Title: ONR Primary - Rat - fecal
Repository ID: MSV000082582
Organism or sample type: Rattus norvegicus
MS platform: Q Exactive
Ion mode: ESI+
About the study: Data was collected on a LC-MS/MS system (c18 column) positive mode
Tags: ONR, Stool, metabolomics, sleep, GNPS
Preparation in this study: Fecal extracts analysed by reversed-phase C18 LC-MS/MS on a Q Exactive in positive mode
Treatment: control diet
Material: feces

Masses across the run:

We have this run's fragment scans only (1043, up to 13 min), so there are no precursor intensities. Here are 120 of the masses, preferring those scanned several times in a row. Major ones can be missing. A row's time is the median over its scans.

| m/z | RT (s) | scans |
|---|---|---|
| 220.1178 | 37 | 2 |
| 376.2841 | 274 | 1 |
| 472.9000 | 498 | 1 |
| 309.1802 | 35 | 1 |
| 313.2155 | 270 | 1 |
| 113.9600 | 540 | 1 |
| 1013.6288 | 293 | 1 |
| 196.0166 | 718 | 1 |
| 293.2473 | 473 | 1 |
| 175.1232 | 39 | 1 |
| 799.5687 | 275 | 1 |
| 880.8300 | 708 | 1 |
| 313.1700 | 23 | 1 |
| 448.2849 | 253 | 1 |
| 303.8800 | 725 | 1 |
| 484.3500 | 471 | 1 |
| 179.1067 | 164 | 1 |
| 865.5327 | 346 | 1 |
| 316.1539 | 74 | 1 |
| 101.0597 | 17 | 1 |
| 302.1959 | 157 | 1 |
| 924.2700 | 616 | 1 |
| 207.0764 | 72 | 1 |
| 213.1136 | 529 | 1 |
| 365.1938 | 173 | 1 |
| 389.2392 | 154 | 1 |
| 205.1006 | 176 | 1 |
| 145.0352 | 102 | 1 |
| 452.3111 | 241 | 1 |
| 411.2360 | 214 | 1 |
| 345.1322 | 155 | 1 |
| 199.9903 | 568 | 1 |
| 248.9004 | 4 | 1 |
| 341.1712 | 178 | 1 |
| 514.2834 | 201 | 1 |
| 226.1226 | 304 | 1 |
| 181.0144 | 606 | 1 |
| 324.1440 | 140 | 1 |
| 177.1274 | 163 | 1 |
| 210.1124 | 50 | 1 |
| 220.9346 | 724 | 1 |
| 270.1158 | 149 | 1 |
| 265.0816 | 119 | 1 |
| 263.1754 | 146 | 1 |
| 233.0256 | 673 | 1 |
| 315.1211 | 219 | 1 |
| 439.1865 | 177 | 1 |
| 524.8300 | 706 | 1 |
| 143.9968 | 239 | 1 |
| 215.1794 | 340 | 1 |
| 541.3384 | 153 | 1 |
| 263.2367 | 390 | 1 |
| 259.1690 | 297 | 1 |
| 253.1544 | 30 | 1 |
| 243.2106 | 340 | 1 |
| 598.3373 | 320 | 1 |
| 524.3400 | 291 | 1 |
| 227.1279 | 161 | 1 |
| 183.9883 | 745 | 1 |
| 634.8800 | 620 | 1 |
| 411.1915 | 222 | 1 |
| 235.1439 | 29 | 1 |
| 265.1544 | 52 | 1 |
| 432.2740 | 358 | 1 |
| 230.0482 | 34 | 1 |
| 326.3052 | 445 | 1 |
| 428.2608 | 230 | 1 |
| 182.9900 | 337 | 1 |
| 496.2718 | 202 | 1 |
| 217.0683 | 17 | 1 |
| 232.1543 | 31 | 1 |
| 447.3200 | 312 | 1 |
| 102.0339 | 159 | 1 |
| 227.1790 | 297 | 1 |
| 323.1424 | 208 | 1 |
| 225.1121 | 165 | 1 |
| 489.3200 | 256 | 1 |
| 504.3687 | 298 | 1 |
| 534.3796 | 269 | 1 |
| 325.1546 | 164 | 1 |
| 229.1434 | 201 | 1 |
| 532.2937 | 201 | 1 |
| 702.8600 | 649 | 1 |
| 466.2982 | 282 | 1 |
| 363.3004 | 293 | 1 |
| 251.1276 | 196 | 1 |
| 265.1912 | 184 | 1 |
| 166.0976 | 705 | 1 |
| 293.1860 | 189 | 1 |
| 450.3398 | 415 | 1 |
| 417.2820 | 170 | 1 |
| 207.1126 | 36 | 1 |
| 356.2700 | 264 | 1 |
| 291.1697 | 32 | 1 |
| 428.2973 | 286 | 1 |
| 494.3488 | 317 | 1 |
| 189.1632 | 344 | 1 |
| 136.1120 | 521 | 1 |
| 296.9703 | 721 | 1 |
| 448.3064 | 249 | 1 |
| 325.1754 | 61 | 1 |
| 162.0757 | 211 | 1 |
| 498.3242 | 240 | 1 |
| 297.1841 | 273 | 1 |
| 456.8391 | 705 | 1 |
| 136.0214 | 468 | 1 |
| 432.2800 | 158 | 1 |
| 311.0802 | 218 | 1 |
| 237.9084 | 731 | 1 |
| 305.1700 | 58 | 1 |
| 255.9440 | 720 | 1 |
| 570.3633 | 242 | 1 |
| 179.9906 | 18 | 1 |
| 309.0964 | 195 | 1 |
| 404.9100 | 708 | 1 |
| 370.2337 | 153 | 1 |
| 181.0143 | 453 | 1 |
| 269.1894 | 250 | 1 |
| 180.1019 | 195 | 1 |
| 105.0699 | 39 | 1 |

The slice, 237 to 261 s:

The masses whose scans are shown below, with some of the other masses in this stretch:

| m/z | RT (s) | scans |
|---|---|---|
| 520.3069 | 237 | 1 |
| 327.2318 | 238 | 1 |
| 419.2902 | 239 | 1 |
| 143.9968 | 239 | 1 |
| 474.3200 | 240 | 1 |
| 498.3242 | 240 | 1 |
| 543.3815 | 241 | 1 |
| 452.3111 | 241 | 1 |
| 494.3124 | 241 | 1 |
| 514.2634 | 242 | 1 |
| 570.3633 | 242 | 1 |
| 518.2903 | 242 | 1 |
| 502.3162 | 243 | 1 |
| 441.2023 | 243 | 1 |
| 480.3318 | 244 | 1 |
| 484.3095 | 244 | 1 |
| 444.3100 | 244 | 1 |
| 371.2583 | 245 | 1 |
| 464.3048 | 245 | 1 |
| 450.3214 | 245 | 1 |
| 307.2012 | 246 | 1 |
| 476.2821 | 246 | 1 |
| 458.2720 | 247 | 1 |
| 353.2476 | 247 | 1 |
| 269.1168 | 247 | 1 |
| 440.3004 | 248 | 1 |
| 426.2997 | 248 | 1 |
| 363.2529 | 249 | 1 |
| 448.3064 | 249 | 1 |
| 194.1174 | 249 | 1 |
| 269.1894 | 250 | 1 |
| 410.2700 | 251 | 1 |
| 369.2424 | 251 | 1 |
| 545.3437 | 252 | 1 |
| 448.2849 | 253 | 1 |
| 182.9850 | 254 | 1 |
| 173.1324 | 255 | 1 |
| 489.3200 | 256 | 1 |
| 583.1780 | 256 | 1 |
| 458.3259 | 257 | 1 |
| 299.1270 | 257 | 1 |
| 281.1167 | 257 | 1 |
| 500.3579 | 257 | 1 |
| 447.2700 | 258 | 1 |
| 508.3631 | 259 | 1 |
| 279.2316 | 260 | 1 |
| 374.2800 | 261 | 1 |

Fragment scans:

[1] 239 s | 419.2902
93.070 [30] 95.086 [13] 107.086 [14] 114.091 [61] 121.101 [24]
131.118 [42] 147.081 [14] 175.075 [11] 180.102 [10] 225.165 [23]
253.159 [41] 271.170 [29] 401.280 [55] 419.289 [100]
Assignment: Ion formula C24H39N2O4+; adduct and structure open.
Assigned peaks:
- 93.070 C7H9+
- 95.086 C7H11+
- 107.086 C8H11+
- 114.091 C6H12NO+
- 121.101 C9H13+
- 131.118 C6H15N2O+
- 147.081 C10H11O+
- 175.075 C11H11O2+
- 180.102 C10H14NO2+
- 225.165 C17H21+
- 271.170 C18H23O2+
- 401.280 C24H37N2O3+
- 419.289 precursor

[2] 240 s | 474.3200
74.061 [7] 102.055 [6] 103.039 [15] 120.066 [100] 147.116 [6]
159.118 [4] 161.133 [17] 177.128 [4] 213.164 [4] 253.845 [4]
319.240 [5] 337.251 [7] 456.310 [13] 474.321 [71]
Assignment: Ion formula C28H44NO5+; adduct and structure open. Class: Steroids and steroid derivatives.
Assigned peaks:
- 74.061 C3H8NO+
- 102.055 C4H8NO2+
- 103.039 C4H7O3+
- 120.066 C4H10NO3+
- 147.116 C11H15+
- 159.118 C12H15+
- 161.133 C12H17+
- 337.251 C24H33O+
- 456.310 C28H42NO4+
- 474.321 precursor

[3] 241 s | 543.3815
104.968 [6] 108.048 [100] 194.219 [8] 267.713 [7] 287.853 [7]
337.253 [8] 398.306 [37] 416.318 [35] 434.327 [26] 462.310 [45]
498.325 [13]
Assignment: Ion formula probably C29H55N2O5S+.
Assigned peaks:
- 108.048 C3H10NOS+
- 337.253 C16H37N2O3S+
- 398.306 C26H40NO2+
- 416.318 C26H42NO3+
- 434.327 C26H44NO4+
- 498.325 C27H48NO5S+

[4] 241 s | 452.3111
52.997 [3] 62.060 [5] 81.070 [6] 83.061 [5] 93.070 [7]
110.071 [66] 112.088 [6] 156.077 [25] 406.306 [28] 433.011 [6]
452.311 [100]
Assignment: Likely formula C24H41N3O5 ([M+H]+, ion C24H42N3O5+).
Possible structures for C24H41N3O5 [M+H]+ (probability):
- 0.12 O=C(O)CCCCCCCCCCCCCCCCC(=O)NC(Cc1cnc[nH]1)C(=O)O (in silico)
- 0.04 O=C(CCCCCCCC1OC1CCCCCCCCO)NC(Cc1cnc[nH]1)C(=O)O (in silico)
- 0.84 something else
Assigned peaks:
- 62.060 C2H8NO+
- 81.070 C6H9+
- 83.061 C4H7N2+
- 93.070 C7H9+
- 110.071 C5H8N3+
- 112.088 C5H10N3+
- 156.077 C6H10N3O2+
- 406.306 C23H40N3O3+
- 452.311 precursor

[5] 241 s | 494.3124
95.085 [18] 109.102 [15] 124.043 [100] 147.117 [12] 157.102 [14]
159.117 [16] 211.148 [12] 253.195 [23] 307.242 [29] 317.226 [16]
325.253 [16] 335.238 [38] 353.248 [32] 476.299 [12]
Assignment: Ion formula C27H44NO7+; adduct and structure open.
Assigned peaks:
- 95.085 C7H11+
- 109.102 C8H13+
- 147.117 C11H15+
- 157.102 C12H13+
- 159.117 C12H15+
- 211.148 C16H19+
- 253.195 C19H25+
- 317.226 C24H29+
- 325.253 C23H33O+
- 335.238 C24H31O+
- 353.248 C24H33O2+

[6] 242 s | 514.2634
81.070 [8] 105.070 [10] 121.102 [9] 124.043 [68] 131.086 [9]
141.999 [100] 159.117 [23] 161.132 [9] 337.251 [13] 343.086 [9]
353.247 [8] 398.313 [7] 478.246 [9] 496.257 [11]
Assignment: By mass alone: 161.132 C12H17+, 159.117 C12H15+, 131.086 C10H11+, 121.102 C9H13+, 105.070 C8H9+, 81.070 C6H9+. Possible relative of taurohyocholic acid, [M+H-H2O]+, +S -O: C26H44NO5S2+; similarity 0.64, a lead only.

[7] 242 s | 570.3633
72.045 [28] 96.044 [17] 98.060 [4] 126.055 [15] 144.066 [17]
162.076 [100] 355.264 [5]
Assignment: Likely formula C30H51NO9 ([M+H]+, ion C30H52NO9+).
Assigned peaks:
- 72.045 C3H6NO+
- 96.044 C5H6NO+
- 126.055 C6H8NO2+
- 144.066 C6H10NO3+
- 162.076 C6H12NO4+

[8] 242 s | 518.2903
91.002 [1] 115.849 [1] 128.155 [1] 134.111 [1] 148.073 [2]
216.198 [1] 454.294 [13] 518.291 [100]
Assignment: Ion formula probably C27H45NNaO5S+.
Assigned peaks:
- 148.073 C7H11NNaO+
- 454.294 C26H41NNaO4+
- 518.291 precursor

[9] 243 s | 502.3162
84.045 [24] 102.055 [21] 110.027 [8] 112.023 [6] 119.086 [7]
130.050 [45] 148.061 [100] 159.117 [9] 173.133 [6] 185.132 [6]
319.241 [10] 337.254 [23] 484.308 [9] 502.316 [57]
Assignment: Likely formula C29H47NO8 ([M+H-2H2O]+, ion C29H44NO6+).
Possible structures (probability):
- 0.16 Glu-aMCA, CC(CCC(=O)NC(CCC(=O)O)C(=O)O)C1CCC2C3C(O)C(O)C4CC(O)CCC4(C)C3CCC12C as [M+H-2H2O]+ (in silico)
- 0.07 7-oxoglutamylolithochoic acid, CC(CCC(=O)NC(CCC(=O)O)C(=O)O)C1CCC2C3C(=O)CC4CC(O)CCC4(C)C3CCC12C as [M+H-H2O]+
- 0.77 something else
Assigned peaks:
- 84.045 C4H6NO+
- 102.055 C4H8NO2+
- 119.086 C9H11+
- 130.050 C5H8NO3+
- 148.061 C5H10NO4+
- 159.117 C12H15+
- 173.133 C13H17+
- 185.132 C14H17+
- 337.254 C24H33O+
- 484.308 C29H42NO5+
- 502.316 precursor

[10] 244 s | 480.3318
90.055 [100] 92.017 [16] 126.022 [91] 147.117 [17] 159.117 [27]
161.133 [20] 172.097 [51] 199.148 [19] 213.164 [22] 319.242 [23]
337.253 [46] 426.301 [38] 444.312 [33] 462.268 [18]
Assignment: Likely formula C27H45NO6 ([M+H]+, ion C27H46NO6+). Class: Steroids and steroid derivatives.
Assigned peaks:
- 90.055 C3H8NO2+
- 147.117 C11H15+
- 159.117 C12H15+
- 161.133 C12H17+
- 172.097 C8H14NO3+
- 199.148 C15H19+
- 213.164 C16H21+
- 319.242 C24H31+
- 337.253 C24H33O+
- 426.301 C27H40NO3+
- 444.312 C27H42NO4+

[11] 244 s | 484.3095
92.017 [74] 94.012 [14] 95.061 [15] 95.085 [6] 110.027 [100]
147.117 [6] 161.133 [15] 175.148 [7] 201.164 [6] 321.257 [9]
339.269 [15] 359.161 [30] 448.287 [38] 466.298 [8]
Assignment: Likely formula C26H45NO5S ([M+H]+, ion C26H46NO5S+).
Possible structures for C26H45NO5S [M+H]+ (probability):
- 0.14 CC(CCC(=O)NCCS(=O)O)C1CCC2C3C(O)CC4CC(O)CCC4(C)C3CCC12C (in silico)
- 0.05 Taurolithocholic acid, CC(CCC(=O)NCCS(=O)(=O)O)C1CCC2C3CCC4CC(O)CCC4(C)C3CCC12C
- 0.03 CC(CCC(=O)NCCS(=O)(=O)O)C1CCC2C3C(O)CC4CCCCC4(C)C3CCC12C
- 0.03 CC(CCC(=O)NCCS(=O)O)C1CCC2C3CC(O)C4CC(O)CCC4(C)C3CCC12C (in silico)
- 0.75 something else
Assigned peaks:
- 92.017 C2H6NOS+
- 95.085 C7H11+
- 110.027 C2H8NO2S+
- 147.117 C11H15+
- 161.133 C12H17+
- 175.148 C13H19+
- 201.164 C15H21+
- 321.257 C24H33+
- 339.269 C24H35O+
- 448.287 C26H42NO3S+
- 466.298 C26H44NO4S+

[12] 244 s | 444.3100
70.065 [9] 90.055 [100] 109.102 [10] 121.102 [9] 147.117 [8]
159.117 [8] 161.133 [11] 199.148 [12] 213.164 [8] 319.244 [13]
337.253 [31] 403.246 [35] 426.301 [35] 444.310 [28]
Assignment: Appears at about the same time as scan 10, and together they fit one molecule, C27H45NO6, as [M+H]+ there and [M+H-2H2O]+ here. So this ion is probably C27H42NO4+.
Assigned peaks:
- 70.065 C4H8N+
- 90.055 C3H8NO2+
- 109.102 C8H13+
- 121.102 C9H13+
- 147.117 C11H15+
- 159.117 C12H15+
- 161.133 C12H17+
- 199.148 C15H19+
- 213.164 C16H21+
- 337.253 C24H33O+
- 426.301 C27H40NO3+
- 444.310 precursor

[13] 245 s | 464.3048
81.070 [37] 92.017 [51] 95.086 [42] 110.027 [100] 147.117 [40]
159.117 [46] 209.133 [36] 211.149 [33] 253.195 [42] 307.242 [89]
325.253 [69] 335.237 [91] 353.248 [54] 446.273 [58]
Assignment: By mass alone: 159.117 C12H15+, 147.117 C11H15+, 95.086 C7H11+, 81.070 C6H9+.

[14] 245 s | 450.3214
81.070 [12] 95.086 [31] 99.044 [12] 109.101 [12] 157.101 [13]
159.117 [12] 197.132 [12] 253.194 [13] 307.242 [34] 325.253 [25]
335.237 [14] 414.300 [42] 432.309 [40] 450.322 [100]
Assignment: Likely formula C26H43NO5 ([M+H]+, ion C26H44NO5+).
Possible structures for C26H43NO5 [M+H]+ (probability):
- 0.14 CC(C=CC(=O)OCCN)C1CCC2C3C(O)C(O)C4CC(O)CCC4(C)C3CCC12C (in silico)
- 0.03 CC(C=CC(=O)OCCN)C1CCC2C3C(O)CC4CC(O)CCC4(C)C3CC(O)C12C (in silico)
- 0.83 something else
Assigned peaks:
- 81.070 C6H9+
- 95.086 C7H11+
- 99.044 C5H7O2+
- 109.101 C8H13+
- 157.101 C12H13+
- 159.117 C12H15+
- 197.132 C15H17+
- 307.242 C23H31+
- 325.253 C23H33O+
- 335.237 C24H31O+
- 414.300 C26H40NO3+
- 450.322 precursor

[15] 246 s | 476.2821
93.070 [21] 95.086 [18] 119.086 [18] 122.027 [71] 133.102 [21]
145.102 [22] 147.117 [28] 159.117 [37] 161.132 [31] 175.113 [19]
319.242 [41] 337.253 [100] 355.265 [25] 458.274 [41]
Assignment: Ion formula C27H42NO4S+; adduct and structure open.
Assigned peaks:
- 93.070 C7H9+
- 95.086 C7H11+
- 119.086 C9H11+
- 122.027 C3H8NO2S+
- 133.102 C10H13+
- 145.102 C11H13+
- 147.117 C11H15+
- 159.117 C12H15+
- 161.132 C12H17+
- 175.113 C12H15O+
- 319.242 C24H31+
- 337.253 C24H33O+
- 355.265 C24H35O2+
- 458.274 C27H40NO3S+

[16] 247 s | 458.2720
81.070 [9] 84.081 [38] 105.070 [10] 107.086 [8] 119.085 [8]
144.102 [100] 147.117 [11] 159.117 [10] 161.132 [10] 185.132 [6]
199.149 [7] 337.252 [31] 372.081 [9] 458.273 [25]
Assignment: Ion formula C27H40NO3S+; adduct and structure open. Another ion of the same compound would help confirm this.
Assigned peaks:
- 81.070 C6H9+
- 84.081 C5H10N+
- 105.070 C8H9+
- 107.086 C8H11+
- 119.085 C9H11+
- 144.102 C7H14NO2+
- 147.117 C11H15+
- 159.117 C12H15+
- 161.132 C12H17+
- 185.132 C14H17+
- 199.149 C15H19+
- 337.252 C24H33O+
- 458.273 precursor

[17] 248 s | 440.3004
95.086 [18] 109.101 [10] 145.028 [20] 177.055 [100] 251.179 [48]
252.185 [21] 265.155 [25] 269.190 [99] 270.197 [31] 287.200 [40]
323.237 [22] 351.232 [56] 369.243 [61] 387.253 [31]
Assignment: Likely formula C24H38O6 ([M+NH4]+, ion C24H42NO6+).
Possible structures for C24H38O6 [M+NH4]+ (probability):
- 0.05 CC(CCC(=O)O)C1CCC2C3C(O)CC4CC(O)CCC4(C)C3C(=O)C(O)C12C
- 0.04 CC(CCC(=O)O)C1CCC2C3C(=O)C(O)C4CC(O)CCC4(C)C3CC(O)C12C
- 0.04 CC(CCC(=O)O)C1CCC2C3C(O)CC4CC(O)CCC4(C)C3CC(=O)OC12C
- 0.03 CC(CCC(=O)O)C1CCC2C3C(O)CC4CC(O)CCC4(C)C3C(O)C(=O)C12C
- 0.84 something else
Assigned peaks:
- 95.086 C7H11+
- 109.101 C8H13+
- 145.028 C9H5O2+
- 177.055 C10H9O3+
- 323.237 C23H31O+
- 351.232 C24H31O2+
- 369.243 C24H33O3+
- 387.253 C24H35O4+

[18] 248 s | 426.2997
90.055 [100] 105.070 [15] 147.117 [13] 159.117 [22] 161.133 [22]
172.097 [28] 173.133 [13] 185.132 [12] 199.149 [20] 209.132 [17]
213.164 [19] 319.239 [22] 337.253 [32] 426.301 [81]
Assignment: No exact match. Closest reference: Ala-HDCA, CC(NC(=O)CCC(C)C1CCC2C3CC(O)C4CC(O)CCC4(C)C3CCC12C)C(=O)O ([M+H-2H2O]+ 428.3159), shifted by -2.0157 (-H2). That gives C27H40NO3+. The link is tentative.
Assigned peaks:
- 90.055 C3H8NO2+
- 105.070 C8H9+
- 147.117 C11H15+
- 159.117 C12H15+
- 161.133 C12H17+
- 172.097 C8H14NO3+
- 173.133 C13H17+
- 185.132 C14H17+
- 199.149 C15H19+
- 209.132 C16H17+
- 213.164 C16H21+
- 337.253 C24H33O+
- 426.301 precursor

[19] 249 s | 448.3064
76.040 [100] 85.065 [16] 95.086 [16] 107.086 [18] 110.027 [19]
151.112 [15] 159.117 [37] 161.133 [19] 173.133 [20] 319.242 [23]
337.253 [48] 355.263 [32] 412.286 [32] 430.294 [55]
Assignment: Ion formula C26H42NO5+; adduct and structure open.
Assigned peaks:
- 76.040 C2H6NO2+
- 85.065 C5H9O+
- 95.086 C7H11+
- 107.086 C8H11+
- 151.112 C10H15O+
- 159.117 C12H15+
- 161.133 C12H17+
- 173.133 C13H17+
- 319.242 C24H31+
- 337.253 C24H33O+
- 355.263 C24H35O2+
- 412.286 C26H38NO3+
- 430.294 C26H40NO4+

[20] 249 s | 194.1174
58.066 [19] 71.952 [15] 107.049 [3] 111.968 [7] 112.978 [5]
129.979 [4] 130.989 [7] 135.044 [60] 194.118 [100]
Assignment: Likely formula C11H16NO2 ([M]+, ion C11H16NO2+).
Possible structures for C11H16NO2 [M]+ (probability):
- 0.48 (4-carboxyphenyl)methyl-trimethylazanium, C[N+](C)(C)Cc1ccc(C(=O)O)cc1
- 0.03 (3-carboxyphenyl)methyl-trimethylazanium, C[N+](C)(C)Cc1cccc(C(=O)O)c1
- 0.49 something else
Assigned peaks:
- 58.066 C3H8N+
- 107.049 C7H7O+
- 135.044 C8H7O2+
- 194.118 precursor

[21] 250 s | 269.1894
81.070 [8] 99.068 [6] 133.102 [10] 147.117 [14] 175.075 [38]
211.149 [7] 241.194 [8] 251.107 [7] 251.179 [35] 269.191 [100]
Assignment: Ion formula probably C19H25O+.
Possible structures (probability):
- 0.12 6-Dehydrotestosterone, CC12CCC(=O)C=C1C=CC1C2CCC2(C)C(O)CCC12 as [M+H-H2O]+
- 0.04 androst-5-ene-3,17-dione, CC12CCC3C(CC=C4CC(=O)CCC43C)C1CCC2=O as [M+H-H2O]+
- 0.04 C=C1C=C2CCC3C(=CCC4(C)C(=O)CCC34)C2CC1 as [M+H]+
- 0.80 something else
Assigned peaks:
- 81.070 C6H9+
- 133.102 C10H13+
- 147.117 C11H15+
- 211.149 C16H19+
- 251.179 C19H23+
- 269.191 precursor

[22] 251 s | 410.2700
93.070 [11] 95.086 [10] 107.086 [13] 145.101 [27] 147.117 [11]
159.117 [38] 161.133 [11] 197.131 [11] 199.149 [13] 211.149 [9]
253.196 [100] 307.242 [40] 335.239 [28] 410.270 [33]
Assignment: Ion formula C26H36NO3+; adduct and structure open.
Assigned peaks:
- 93.070 C7H9+
- 95.086 C7H11+
- 107.086 C8H11+
- 145.101 C11H13+
- 147.117 C11H15+
- 159.117 C12H15+
- 161.133 C12H17+
- 199.149 C15H19+
- 211.149 C16H19+
- 253.196 C19H25+
- 307.242 C23H31+
- 335.239 C24H31O+
- 410.270 precursor

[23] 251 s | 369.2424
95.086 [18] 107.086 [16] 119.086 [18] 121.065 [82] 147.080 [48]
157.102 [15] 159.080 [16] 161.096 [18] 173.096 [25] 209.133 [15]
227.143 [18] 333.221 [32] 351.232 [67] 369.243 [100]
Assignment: Ion formula probably C24H33O3+.
Assigned peaks:
- 95.086 C7H11+
- 107.086 C8H11+
- 119.086 C9H11+
- 121.065 C8H9O+
- 147.080 C10H11O+
- 157.102 C12H13+
- 159.080 C11H11O+
- 161.096 C11H13O+
- 173.096 C12H13O+
- 209.133 C16H17+
- 227.143 C16H19O+
- 333.221 C24H29O+
- 351.232 C24H31O2+
- 369.243 precursor

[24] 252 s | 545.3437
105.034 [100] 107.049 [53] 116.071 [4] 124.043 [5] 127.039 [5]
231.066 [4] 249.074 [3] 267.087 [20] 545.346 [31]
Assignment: By mass alone: 107.049 C7H7O+. Ranked ion formulas (unconfirmed): C28H53N2O4S2+ 0.36.

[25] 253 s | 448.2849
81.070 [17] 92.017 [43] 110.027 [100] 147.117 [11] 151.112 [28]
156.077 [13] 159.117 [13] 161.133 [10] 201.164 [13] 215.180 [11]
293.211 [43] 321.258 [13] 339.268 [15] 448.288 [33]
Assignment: Ion formula probably C26H42NO3S+.
Assigned peaks:
- 81.070 C6H9+
- 92.017 C2H6NOS+
- 110.027 C2H8NO2S+
- 147.117 C11H15+
- 151.112 C10H15O+
- 159.117 C12H15+
- 161.133 C12H17+
- 201.164 C15H21+
- 215.180 C16H23+
- 293.211 C18H29O3+
- 321.258 C24H33+
- 339.268 C24H35O+
- 448.288 precursor

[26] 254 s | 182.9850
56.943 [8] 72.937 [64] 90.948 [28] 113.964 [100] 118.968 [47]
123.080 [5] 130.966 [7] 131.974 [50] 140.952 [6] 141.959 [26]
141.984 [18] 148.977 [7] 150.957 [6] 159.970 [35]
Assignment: Reads as inorganic or metal-containing ion.

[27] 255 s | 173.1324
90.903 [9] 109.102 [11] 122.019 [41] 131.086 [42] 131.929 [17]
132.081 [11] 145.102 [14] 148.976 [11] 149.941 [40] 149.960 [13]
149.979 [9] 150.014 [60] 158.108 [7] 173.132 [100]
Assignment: Ion formula C13H17+; adduct and structure open. A better scan would help confirm this. Some main peaks are unassigned, so the spectrum may be mixed.

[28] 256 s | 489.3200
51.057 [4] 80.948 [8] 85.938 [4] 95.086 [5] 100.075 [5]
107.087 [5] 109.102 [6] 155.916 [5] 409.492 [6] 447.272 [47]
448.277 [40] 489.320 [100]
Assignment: Likely formula C27H46O6 ([M+Na]+, ion C27H46NaO6+).

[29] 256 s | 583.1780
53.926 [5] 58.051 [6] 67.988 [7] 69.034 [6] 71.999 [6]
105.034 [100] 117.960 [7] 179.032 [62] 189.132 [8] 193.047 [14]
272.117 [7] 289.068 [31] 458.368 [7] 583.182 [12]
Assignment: Likely formula C28H32O12 ([M+Na]+, ion C28H32NaO12+).
Assigned peaks:
- 69.034 C4H5O+
- 105.034 C7H5O+
- 179.032 C7H8NaO4+
- 193.047 C8H10NaO4+
- 289.068 C13H14NaO6+
- 583.182 precursor

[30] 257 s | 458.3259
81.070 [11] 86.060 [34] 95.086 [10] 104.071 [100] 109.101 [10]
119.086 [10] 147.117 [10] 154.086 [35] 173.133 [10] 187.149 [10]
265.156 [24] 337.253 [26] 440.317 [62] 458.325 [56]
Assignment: Likely formula C28H47NO6 ([M+H-2H2O]+, ion C28H44NO4+).
Possible structures for C28H47NO6 [M+H-2H2O]+ (probability):
- 0.11 CC(CCC(=O)NCCCC(=O)O)C1CCC2C3C(O)C(O)C4CC(O)CCC4(C)C3CCC12C (in silico)
- 0.89 something else
Assigned peaks:
- 81.070 C6H9+
- 86.060 C4H8NO+
- 95.086 C7H11+
- 104.071 C4H10NO2+
- 109.101 C8H13+
- 119.086 C9H11+
- 147.117 C11H15+
- 154.086 C8H12NO2+
- 173.133 C13H17+
- 187.149 C14H19+
- 337.253 C24H33O+
- 440.317 C28H42NO3+
- 458.325 precursor

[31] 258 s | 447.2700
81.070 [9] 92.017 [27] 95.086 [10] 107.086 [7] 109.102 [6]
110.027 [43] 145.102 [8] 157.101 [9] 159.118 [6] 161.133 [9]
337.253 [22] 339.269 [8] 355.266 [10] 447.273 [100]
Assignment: By mass alone: 161.133 C12H17+, 159.118 C12H15+, 157.101 C12H13+, 145.102 C11H13+, 109.102 C8H13+, 107.086 C8H11+, 95.086 C7H11+, 81.070 C6H9+.

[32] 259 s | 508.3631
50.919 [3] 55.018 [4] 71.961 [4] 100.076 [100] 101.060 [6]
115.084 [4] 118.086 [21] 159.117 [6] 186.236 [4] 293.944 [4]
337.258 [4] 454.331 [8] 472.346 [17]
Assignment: Likely formula C29H49NO6 ([M+H]+, ion C29H50NO6+).
Assigned peaks:
- 100.076 C5H10NO+
- 101.060 C5H9O2+
- 118.086 C5H12NO2+
- 159.117 C12H15+
- 337.258 C17H37O6+
- 454.331 C29H44NO3+

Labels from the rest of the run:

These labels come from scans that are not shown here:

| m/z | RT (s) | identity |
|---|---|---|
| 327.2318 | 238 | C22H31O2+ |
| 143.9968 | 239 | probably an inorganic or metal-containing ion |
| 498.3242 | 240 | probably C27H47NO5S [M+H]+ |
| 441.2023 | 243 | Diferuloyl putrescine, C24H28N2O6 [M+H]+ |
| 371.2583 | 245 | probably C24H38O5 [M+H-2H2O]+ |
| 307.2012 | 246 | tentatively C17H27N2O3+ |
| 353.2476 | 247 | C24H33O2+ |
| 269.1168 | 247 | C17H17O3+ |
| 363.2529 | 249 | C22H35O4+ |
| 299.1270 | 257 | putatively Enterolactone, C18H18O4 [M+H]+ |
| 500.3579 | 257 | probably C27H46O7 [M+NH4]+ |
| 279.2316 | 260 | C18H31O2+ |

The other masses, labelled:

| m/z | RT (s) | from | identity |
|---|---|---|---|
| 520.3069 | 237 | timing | probably [M+Na]+ of the molecule that gives 498.3242 (C27H47NO5S) |
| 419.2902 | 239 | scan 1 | C24H39N2O4+ |
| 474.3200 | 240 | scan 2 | C28H44NO5+ |
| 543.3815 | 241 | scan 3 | tentatively C29H55N2O5S+ |
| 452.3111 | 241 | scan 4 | probably C24H41N3O5 [M+H]+ |
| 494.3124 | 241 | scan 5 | C27H44NO7+ |
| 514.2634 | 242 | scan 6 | unknown |
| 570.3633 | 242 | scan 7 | probably C30H51NO9 [M+H]+ |
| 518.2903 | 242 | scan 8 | tentatively C27H45NNaO5S+ |
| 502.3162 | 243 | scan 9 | probably C29H47NO8 [M+H-2H2O]+ |
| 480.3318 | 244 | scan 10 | probably C27H45NO6 [M+H]+ |
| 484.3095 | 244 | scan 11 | probably C26H45NO5S [M+H]+ |
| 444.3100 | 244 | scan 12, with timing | probably [M+H-2H2O]+ of the molecule that gives 480.3318 (C27H45NO6) |
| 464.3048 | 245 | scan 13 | unknown |
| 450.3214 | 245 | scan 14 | probably C26H43NO5 [M+H]+ |
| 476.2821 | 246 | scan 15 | C27H42NO4S+ |
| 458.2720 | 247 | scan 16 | probably C27H40NO3S+ |
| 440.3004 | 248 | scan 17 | probably C24H38O6 [M+NH4]+ |
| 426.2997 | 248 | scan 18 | C27H40NO3+ |
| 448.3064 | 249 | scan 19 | C26H42NO5+ |
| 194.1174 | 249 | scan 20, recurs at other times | probably C11H16NO2 [M]+ (perhaps background, or a peak's tail) |
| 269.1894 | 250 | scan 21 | tentatively C19H25O+ |
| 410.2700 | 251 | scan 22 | C26H36NO3+ |
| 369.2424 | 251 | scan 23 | tentatively C24H33O3+ |
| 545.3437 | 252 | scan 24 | unknown |
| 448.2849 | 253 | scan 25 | tentatively C26H42NO3S+ |
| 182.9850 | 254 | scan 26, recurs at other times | probably an inorganic or metal-containing ion (perhaps background, or a peak's tail) |
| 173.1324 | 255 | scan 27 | probably C13H17+ (the spectrum may be mixed) |
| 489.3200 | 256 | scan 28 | probably C27H46O6 [M+Na]+ |
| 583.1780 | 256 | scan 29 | probably C28H32O12 [M+Na]+ |
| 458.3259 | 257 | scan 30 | probably C28H47NO6 [M+H-2H2O]+ |
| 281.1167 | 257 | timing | probably [M+H-H2O]+ of the molecule that gives 299.1270 (putatively Enterolactone) |
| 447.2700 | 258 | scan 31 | unknown |
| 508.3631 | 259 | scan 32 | probably C29H49NO6 [M+H]+ |
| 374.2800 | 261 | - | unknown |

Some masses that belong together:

- At 240 s, 2 masses probably come from one molecule, C27H47NO5S: 498.3242 [M+H]+ and 520.3069 [M+Na]+.
- At 244 s, 2 masses probably come from one molecule, C27H45NO6: 480.3318 [M+H]+ and 444.3100 [M+H-2H2O]+.
- At 257 s, 2 masses probably come from one molecule, putatively Enterolactone (C18H18O4): 299.1270 [M+H]+ and 281.1167 [M+H-H2O]+.